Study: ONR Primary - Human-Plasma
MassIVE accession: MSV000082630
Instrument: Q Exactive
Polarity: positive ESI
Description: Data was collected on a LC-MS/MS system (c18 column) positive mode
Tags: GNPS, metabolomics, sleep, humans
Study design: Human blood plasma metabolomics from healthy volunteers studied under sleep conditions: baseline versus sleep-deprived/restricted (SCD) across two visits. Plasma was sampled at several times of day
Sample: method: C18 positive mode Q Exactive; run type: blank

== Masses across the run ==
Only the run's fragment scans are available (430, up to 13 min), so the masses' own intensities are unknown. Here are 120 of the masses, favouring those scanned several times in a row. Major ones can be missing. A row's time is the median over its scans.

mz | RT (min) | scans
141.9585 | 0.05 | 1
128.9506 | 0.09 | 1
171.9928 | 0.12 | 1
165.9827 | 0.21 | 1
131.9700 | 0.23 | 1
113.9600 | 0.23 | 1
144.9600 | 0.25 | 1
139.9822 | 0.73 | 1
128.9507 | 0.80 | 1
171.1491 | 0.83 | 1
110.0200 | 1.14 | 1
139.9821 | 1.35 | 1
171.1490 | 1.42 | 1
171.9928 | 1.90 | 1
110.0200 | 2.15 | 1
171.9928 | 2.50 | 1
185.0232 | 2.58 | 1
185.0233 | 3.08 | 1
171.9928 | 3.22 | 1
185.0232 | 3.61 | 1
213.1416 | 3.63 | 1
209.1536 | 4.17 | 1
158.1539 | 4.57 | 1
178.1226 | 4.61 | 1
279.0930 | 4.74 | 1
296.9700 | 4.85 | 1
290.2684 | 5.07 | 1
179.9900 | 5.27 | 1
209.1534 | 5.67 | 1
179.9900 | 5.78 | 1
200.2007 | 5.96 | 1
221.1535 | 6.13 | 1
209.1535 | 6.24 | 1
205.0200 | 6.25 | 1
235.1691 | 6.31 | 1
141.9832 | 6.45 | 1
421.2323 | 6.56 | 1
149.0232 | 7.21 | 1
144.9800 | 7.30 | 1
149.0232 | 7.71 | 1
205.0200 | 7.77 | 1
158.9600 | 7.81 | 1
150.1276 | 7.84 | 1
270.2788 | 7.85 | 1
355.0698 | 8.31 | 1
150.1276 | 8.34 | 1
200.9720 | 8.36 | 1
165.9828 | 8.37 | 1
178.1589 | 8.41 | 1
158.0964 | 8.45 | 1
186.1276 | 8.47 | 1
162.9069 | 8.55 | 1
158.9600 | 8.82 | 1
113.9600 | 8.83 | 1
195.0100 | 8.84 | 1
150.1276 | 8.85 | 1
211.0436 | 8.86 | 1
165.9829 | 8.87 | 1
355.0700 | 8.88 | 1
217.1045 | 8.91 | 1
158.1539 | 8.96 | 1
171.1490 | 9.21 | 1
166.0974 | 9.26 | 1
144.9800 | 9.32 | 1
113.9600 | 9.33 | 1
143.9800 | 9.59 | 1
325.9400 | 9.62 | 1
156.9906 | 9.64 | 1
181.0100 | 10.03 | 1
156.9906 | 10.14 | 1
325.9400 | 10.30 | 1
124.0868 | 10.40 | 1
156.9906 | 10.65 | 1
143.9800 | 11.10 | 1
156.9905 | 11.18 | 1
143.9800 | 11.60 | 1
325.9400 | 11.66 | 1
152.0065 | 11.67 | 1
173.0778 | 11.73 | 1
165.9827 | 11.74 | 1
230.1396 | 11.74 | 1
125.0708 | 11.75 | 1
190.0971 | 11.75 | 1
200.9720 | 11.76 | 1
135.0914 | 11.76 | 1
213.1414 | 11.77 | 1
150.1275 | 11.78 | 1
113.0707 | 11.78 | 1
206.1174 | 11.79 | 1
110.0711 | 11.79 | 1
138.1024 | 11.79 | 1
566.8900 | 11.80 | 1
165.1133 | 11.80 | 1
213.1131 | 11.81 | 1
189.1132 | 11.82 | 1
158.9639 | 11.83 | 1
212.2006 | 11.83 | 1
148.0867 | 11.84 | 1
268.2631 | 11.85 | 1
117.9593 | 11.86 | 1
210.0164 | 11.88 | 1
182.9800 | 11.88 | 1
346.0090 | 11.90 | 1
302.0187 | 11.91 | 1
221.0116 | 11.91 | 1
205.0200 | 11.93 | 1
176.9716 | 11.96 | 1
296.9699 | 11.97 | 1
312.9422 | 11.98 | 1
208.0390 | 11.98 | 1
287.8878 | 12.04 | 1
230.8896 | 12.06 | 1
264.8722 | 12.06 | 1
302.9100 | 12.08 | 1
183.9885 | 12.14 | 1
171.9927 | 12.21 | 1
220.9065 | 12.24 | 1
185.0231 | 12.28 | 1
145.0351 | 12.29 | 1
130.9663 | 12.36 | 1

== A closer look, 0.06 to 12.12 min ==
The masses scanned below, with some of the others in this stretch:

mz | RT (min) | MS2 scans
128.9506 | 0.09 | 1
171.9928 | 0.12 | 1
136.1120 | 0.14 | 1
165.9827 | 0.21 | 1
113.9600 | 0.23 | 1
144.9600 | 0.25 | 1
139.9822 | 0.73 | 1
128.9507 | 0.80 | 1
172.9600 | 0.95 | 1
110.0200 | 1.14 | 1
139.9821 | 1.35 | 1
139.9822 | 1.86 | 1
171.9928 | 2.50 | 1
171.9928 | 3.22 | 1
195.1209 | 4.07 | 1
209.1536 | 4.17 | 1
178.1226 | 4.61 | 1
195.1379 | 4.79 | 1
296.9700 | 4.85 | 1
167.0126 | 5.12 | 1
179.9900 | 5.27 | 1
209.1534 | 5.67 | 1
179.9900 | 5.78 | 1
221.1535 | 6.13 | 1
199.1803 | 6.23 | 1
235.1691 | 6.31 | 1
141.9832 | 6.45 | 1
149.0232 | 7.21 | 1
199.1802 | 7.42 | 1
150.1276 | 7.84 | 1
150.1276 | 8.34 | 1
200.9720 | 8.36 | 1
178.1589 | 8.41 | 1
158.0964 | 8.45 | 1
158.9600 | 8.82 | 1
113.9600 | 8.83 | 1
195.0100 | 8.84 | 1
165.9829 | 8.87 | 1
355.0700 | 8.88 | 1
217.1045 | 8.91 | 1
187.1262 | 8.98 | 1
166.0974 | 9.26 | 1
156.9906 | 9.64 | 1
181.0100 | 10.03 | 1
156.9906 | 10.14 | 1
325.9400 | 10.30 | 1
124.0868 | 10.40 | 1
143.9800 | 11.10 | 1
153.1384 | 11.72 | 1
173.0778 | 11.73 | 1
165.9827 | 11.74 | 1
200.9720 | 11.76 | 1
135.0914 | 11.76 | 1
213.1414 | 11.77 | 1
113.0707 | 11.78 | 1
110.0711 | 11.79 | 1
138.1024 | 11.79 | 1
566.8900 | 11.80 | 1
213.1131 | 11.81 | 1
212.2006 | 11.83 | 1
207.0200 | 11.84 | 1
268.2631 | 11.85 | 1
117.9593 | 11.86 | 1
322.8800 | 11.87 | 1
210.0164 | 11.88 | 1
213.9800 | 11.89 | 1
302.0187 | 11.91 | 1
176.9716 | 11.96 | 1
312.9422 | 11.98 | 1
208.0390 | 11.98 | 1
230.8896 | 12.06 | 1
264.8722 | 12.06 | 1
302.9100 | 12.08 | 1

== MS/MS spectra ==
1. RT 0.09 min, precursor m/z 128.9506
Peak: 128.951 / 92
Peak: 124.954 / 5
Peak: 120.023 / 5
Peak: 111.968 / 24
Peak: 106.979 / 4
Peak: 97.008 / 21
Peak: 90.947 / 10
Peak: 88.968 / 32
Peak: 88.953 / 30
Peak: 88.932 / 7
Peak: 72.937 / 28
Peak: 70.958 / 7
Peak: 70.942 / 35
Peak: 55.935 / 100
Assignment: Likely inorganic or metal-containing ion.

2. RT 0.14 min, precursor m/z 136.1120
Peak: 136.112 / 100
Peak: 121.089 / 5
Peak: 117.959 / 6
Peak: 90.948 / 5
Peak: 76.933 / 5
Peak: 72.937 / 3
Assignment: Composition C9H14N+; not identified further.

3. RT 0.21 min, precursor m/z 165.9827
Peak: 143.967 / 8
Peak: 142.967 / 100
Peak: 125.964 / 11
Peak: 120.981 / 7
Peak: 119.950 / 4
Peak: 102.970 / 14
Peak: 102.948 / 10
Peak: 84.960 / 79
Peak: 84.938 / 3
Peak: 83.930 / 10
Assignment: Likely inorganic or metal-containing ion.

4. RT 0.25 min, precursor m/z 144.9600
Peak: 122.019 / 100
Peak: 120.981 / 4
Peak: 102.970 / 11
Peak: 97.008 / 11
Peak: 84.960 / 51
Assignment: Likely inorganic or metal-containing ion.

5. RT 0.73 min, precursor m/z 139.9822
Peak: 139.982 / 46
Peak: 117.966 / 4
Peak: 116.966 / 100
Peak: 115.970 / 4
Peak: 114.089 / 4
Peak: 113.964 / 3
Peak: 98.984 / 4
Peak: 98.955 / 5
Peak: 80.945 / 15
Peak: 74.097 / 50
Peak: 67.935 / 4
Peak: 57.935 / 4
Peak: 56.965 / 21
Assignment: Likely inorganic or metal-containing ion.

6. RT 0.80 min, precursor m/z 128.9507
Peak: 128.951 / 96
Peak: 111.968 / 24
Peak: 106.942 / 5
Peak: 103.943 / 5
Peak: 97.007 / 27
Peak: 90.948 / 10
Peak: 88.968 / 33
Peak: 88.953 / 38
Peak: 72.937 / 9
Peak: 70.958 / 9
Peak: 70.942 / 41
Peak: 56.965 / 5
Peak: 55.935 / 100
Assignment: Likely inorganic or metal-containing ion.

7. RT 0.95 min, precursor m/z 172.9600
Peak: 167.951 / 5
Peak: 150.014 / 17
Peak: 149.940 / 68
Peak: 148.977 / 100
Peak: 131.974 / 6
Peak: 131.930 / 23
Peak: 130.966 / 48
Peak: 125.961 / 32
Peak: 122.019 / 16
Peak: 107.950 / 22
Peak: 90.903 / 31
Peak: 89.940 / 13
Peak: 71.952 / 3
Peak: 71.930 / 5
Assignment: Likely inorganic or metal-containing ion.

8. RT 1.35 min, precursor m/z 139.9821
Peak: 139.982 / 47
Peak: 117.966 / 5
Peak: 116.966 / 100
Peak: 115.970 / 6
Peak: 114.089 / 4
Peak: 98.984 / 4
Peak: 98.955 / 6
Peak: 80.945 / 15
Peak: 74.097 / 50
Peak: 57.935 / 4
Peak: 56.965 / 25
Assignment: Likely inorganic or metal-containing ion.

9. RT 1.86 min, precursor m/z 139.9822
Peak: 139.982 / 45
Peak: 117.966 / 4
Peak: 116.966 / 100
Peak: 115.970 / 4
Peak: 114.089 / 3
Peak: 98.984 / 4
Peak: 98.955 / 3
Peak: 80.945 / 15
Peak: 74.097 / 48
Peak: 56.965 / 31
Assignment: Likely inorganic or metal-containing ion.

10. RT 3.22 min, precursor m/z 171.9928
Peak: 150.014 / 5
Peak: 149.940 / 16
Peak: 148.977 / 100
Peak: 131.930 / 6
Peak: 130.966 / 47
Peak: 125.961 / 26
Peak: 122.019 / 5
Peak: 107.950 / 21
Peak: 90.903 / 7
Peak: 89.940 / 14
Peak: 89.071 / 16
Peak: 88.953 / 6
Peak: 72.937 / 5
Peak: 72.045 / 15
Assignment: Likely inorganic or metal-containing ion.

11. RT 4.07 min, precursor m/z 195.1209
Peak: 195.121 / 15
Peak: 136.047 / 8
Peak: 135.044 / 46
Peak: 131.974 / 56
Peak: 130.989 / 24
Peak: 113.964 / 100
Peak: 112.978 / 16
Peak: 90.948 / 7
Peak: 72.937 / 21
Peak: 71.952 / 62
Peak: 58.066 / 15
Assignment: Best ion formula, uncertain: C11H16NO2+. What was isolated is the M+1 isotope of that ion.

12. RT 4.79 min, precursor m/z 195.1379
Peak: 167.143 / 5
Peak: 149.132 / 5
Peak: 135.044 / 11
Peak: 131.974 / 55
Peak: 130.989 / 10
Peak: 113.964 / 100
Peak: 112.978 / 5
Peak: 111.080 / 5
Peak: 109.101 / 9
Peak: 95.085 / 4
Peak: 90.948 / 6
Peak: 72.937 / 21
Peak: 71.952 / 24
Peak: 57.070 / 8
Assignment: Ion C12H19O2+, likely [M+H]+ of C12H18O2; structure open. Some main peaks are unassigned, so the spectrum may be mixed.

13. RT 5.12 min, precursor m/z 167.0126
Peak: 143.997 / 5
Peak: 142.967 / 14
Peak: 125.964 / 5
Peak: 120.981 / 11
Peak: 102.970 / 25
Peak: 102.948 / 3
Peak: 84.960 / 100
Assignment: Likely inorganic or metal-containing ion.

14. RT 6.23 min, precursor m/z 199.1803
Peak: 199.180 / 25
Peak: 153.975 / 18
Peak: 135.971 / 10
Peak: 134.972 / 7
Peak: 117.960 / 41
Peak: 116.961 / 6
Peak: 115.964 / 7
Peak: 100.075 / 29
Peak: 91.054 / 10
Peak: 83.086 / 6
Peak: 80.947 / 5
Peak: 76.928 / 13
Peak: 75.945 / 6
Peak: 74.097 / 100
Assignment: Ion C11H23N2O+, likely [M+H]+ of C11H22N2O; structure open. Likely class: Organic carbonic acids and derivatives.
Ranked candidates for C11H22N2O [M+H]+: 3-cyclohexyl-1,1-diethylurea, CCN(CC)C(=O)NC1CCCCC1 49%; none of these 51%
Peak formulas, by exact mass: 74.097: C4H12N+; 83.086: C6H11+; 91.054: C7H7+; 100.075: C5H10NO+ (C6H13N lost); 199.180: precursor

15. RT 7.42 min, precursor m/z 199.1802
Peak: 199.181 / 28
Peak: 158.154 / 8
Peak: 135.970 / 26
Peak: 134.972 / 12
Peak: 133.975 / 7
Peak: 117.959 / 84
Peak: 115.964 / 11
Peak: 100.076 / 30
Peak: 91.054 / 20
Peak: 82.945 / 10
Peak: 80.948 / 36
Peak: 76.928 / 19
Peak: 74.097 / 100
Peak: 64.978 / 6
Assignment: Composition C11H23N2O+; not identified further. A better scan would help confirm this. Some main peaks are unassigned, so the spectrum may be mixed.

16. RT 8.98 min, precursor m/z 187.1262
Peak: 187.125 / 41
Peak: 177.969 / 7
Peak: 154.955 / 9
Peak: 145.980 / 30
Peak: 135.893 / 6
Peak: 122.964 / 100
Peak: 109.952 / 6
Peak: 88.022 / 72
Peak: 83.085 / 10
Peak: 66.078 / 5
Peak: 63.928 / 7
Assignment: Best ion formula, uncertain: C9H19N2S+. A better scan would help confirm this.

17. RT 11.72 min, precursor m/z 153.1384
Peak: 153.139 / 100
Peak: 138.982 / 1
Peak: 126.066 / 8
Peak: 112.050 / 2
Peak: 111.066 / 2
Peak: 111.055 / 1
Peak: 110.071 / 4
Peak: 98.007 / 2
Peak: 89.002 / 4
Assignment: Best ion formula, uncertain: C9H17N2+. A better scan would help confirm this.

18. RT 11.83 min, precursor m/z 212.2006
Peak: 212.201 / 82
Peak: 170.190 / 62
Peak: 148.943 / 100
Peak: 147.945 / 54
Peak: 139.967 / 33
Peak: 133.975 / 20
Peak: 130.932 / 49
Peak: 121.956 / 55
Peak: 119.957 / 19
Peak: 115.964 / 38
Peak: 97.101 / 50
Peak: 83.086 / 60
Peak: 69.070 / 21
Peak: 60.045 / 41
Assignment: Best ion formula, uncertain: C13H26NO+. Some main peaks are unassigned, so the spectrum may be mixed.

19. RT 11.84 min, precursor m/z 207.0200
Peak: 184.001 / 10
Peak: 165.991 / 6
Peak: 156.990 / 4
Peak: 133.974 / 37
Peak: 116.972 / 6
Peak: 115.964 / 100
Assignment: Likely inorganic or metal-containing ion. A better scan would help confirm this.

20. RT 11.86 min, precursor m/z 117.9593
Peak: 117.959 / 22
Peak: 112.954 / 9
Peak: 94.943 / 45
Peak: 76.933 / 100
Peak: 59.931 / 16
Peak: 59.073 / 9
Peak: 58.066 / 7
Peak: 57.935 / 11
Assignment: Likely inorganic or metal-containing ion.

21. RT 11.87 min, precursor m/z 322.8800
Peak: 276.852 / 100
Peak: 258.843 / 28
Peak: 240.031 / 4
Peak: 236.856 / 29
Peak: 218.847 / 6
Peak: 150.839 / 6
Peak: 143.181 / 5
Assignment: Likely inorganic or metal-containing ion.

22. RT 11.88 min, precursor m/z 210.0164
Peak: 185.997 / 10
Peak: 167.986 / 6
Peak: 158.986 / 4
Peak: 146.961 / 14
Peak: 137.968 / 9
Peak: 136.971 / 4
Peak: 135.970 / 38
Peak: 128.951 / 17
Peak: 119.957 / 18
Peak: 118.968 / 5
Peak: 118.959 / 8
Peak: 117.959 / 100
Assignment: Likely inorganic or metal-containing ion.

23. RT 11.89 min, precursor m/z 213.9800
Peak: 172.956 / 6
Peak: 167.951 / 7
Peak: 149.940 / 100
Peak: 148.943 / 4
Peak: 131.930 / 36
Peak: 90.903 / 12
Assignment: Likely inorganic or metal-containing ion.

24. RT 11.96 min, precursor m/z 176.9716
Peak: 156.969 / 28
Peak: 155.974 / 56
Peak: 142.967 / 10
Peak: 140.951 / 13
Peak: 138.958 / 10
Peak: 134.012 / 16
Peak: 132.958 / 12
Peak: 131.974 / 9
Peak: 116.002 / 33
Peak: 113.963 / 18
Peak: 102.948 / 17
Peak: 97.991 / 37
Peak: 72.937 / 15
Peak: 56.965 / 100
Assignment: Likely inorganic or metal-containing ion.

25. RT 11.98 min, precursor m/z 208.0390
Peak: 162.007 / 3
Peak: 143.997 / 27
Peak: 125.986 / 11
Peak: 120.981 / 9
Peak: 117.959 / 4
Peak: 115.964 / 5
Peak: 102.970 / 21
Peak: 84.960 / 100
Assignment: Reads as calcium adduct ion (CaC7H10N3O2+).

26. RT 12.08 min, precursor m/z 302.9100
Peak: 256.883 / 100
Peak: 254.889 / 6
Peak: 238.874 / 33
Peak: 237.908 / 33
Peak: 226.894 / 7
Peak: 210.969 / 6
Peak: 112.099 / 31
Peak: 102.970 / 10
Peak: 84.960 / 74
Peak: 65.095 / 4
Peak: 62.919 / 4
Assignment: Likely inorganic or metal-containing ion.

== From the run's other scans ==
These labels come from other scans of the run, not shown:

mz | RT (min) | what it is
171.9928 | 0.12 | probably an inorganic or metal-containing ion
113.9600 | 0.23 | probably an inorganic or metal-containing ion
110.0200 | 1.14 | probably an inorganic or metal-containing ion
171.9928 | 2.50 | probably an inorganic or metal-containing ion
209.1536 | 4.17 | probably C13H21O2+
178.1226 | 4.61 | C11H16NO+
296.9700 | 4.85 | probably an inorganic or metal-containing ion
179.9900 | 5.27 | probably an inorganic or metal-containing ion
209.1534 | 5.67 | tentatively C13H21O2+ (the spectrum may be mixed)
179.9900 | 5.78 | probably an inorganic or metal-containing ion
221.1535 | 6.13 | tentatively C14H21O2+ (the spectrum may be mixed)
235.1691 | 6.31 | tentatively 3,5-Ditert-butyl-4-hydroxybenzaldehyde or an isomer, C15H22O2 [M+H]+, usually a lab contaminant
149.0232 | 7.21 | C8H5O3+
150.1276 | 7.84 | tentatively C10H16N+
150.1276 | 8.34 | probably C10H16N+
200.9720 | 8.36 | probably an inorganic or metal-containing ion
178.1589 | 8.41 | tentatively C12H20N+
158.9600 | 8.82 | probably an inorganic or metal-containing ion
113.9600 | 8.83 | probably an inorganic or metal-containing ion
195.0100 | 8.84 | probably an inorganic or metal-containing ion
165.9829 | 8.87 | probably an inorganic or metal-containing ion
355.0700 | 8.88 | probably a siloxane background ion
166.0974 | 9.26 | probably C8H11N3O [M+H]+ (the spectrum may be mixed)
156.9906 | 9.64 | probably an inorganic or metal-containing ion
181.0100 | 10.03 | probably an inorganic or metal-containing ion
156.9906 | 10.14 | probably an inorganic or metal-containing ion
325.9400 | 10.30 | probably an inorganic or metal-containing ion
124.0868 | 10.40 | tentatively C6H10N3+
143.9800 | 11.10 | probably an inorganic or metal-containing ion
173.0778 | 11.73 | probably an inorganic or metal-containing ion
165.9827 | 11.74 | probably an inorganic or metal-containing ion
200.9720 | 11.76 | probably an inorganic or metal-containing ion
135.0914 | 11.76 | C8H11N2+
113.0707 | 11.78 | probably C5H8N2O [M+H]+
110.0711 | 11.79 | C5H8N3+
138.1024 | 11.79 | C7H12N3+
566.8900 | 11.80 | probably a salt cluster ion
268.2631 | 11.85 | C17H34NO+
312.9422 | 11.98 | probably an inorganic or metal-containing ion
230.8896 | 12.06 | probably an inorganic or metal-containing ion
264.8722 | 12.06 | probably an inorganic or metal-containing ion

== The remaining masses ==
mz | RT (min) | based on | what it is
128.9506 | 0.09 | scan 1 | probably an inorganic or metal-containing ion
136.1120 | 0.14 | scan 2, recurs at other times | probably C9H14N+ (perhaps background, or a peak's tail)
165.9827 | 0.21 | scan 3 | probably an inorganic or metal-containing ion
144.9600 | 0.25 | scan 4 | probably an inorganic or metal-containing ion
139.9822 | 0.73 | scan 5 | probably an inorganic or metal-containing ion
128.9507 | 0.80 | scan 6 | probably an inorganic or metal-containing ion
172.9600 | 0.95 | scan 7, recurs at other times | probably an inorganic or metal-containing ion (perhaps background, or a peak's tail)
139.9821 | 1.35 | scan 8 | probably an inorganic or metal-containing ion
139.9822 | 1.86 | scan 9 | probably an inorganic or metal-containing ion
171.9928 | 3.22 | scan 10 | probably an inorganic or metal-containing ion
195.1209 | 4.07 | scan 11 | perhaps an isotope peak of C11H16NO2+
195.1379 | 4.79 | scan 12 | probably C12H18O2 [M+H]+ (the spectrum may be mixed)
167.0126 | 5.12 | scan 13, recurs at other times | probably an inorganic or metal-containing ion (perhaps background, or a peak's tail)
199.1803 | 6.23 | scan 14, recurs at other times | probably C11H22N2O [M+H]+ (perhaps background, or a peak's tail)
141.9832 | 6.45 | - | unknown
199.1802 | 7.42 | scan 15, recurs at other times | probably C11H23N2O+ (the spectrum may be mixed) (perhaps background, or a peak's tail)
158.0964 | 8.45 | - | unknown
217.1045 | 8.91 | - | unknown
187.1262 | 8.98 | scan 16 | tentatively C9H19N2S+
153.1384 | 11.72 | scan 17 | tentatively C9H17N2+
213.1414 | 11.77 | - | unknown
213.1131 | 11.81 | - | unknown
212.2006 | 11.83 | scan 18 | tentatively C13H26NO+ (the spectrum may be mixed)
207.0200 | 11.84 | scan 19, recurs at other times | probably an inorganic or metal-containing ion (perhaps background, or a peak's tail)
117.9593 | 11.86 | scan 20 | probably an inorganic or metal-containing ion
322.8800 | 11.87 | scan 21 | probably an inorganic or metal-containing ion
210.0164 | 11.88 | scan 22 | probably an inorganic or metal-containing ion
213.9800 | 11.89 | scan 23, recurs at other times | probably an inorganic or metal-containing ion (perhaps background, or a peak's tail)
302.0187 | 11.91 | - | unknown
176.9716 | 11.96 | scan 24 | probably an inorganic or metal-containing ion
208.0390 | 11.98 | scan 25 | probably a calcium adduct ion
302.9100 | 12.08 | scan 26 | probably an inorganic or metal-containing ion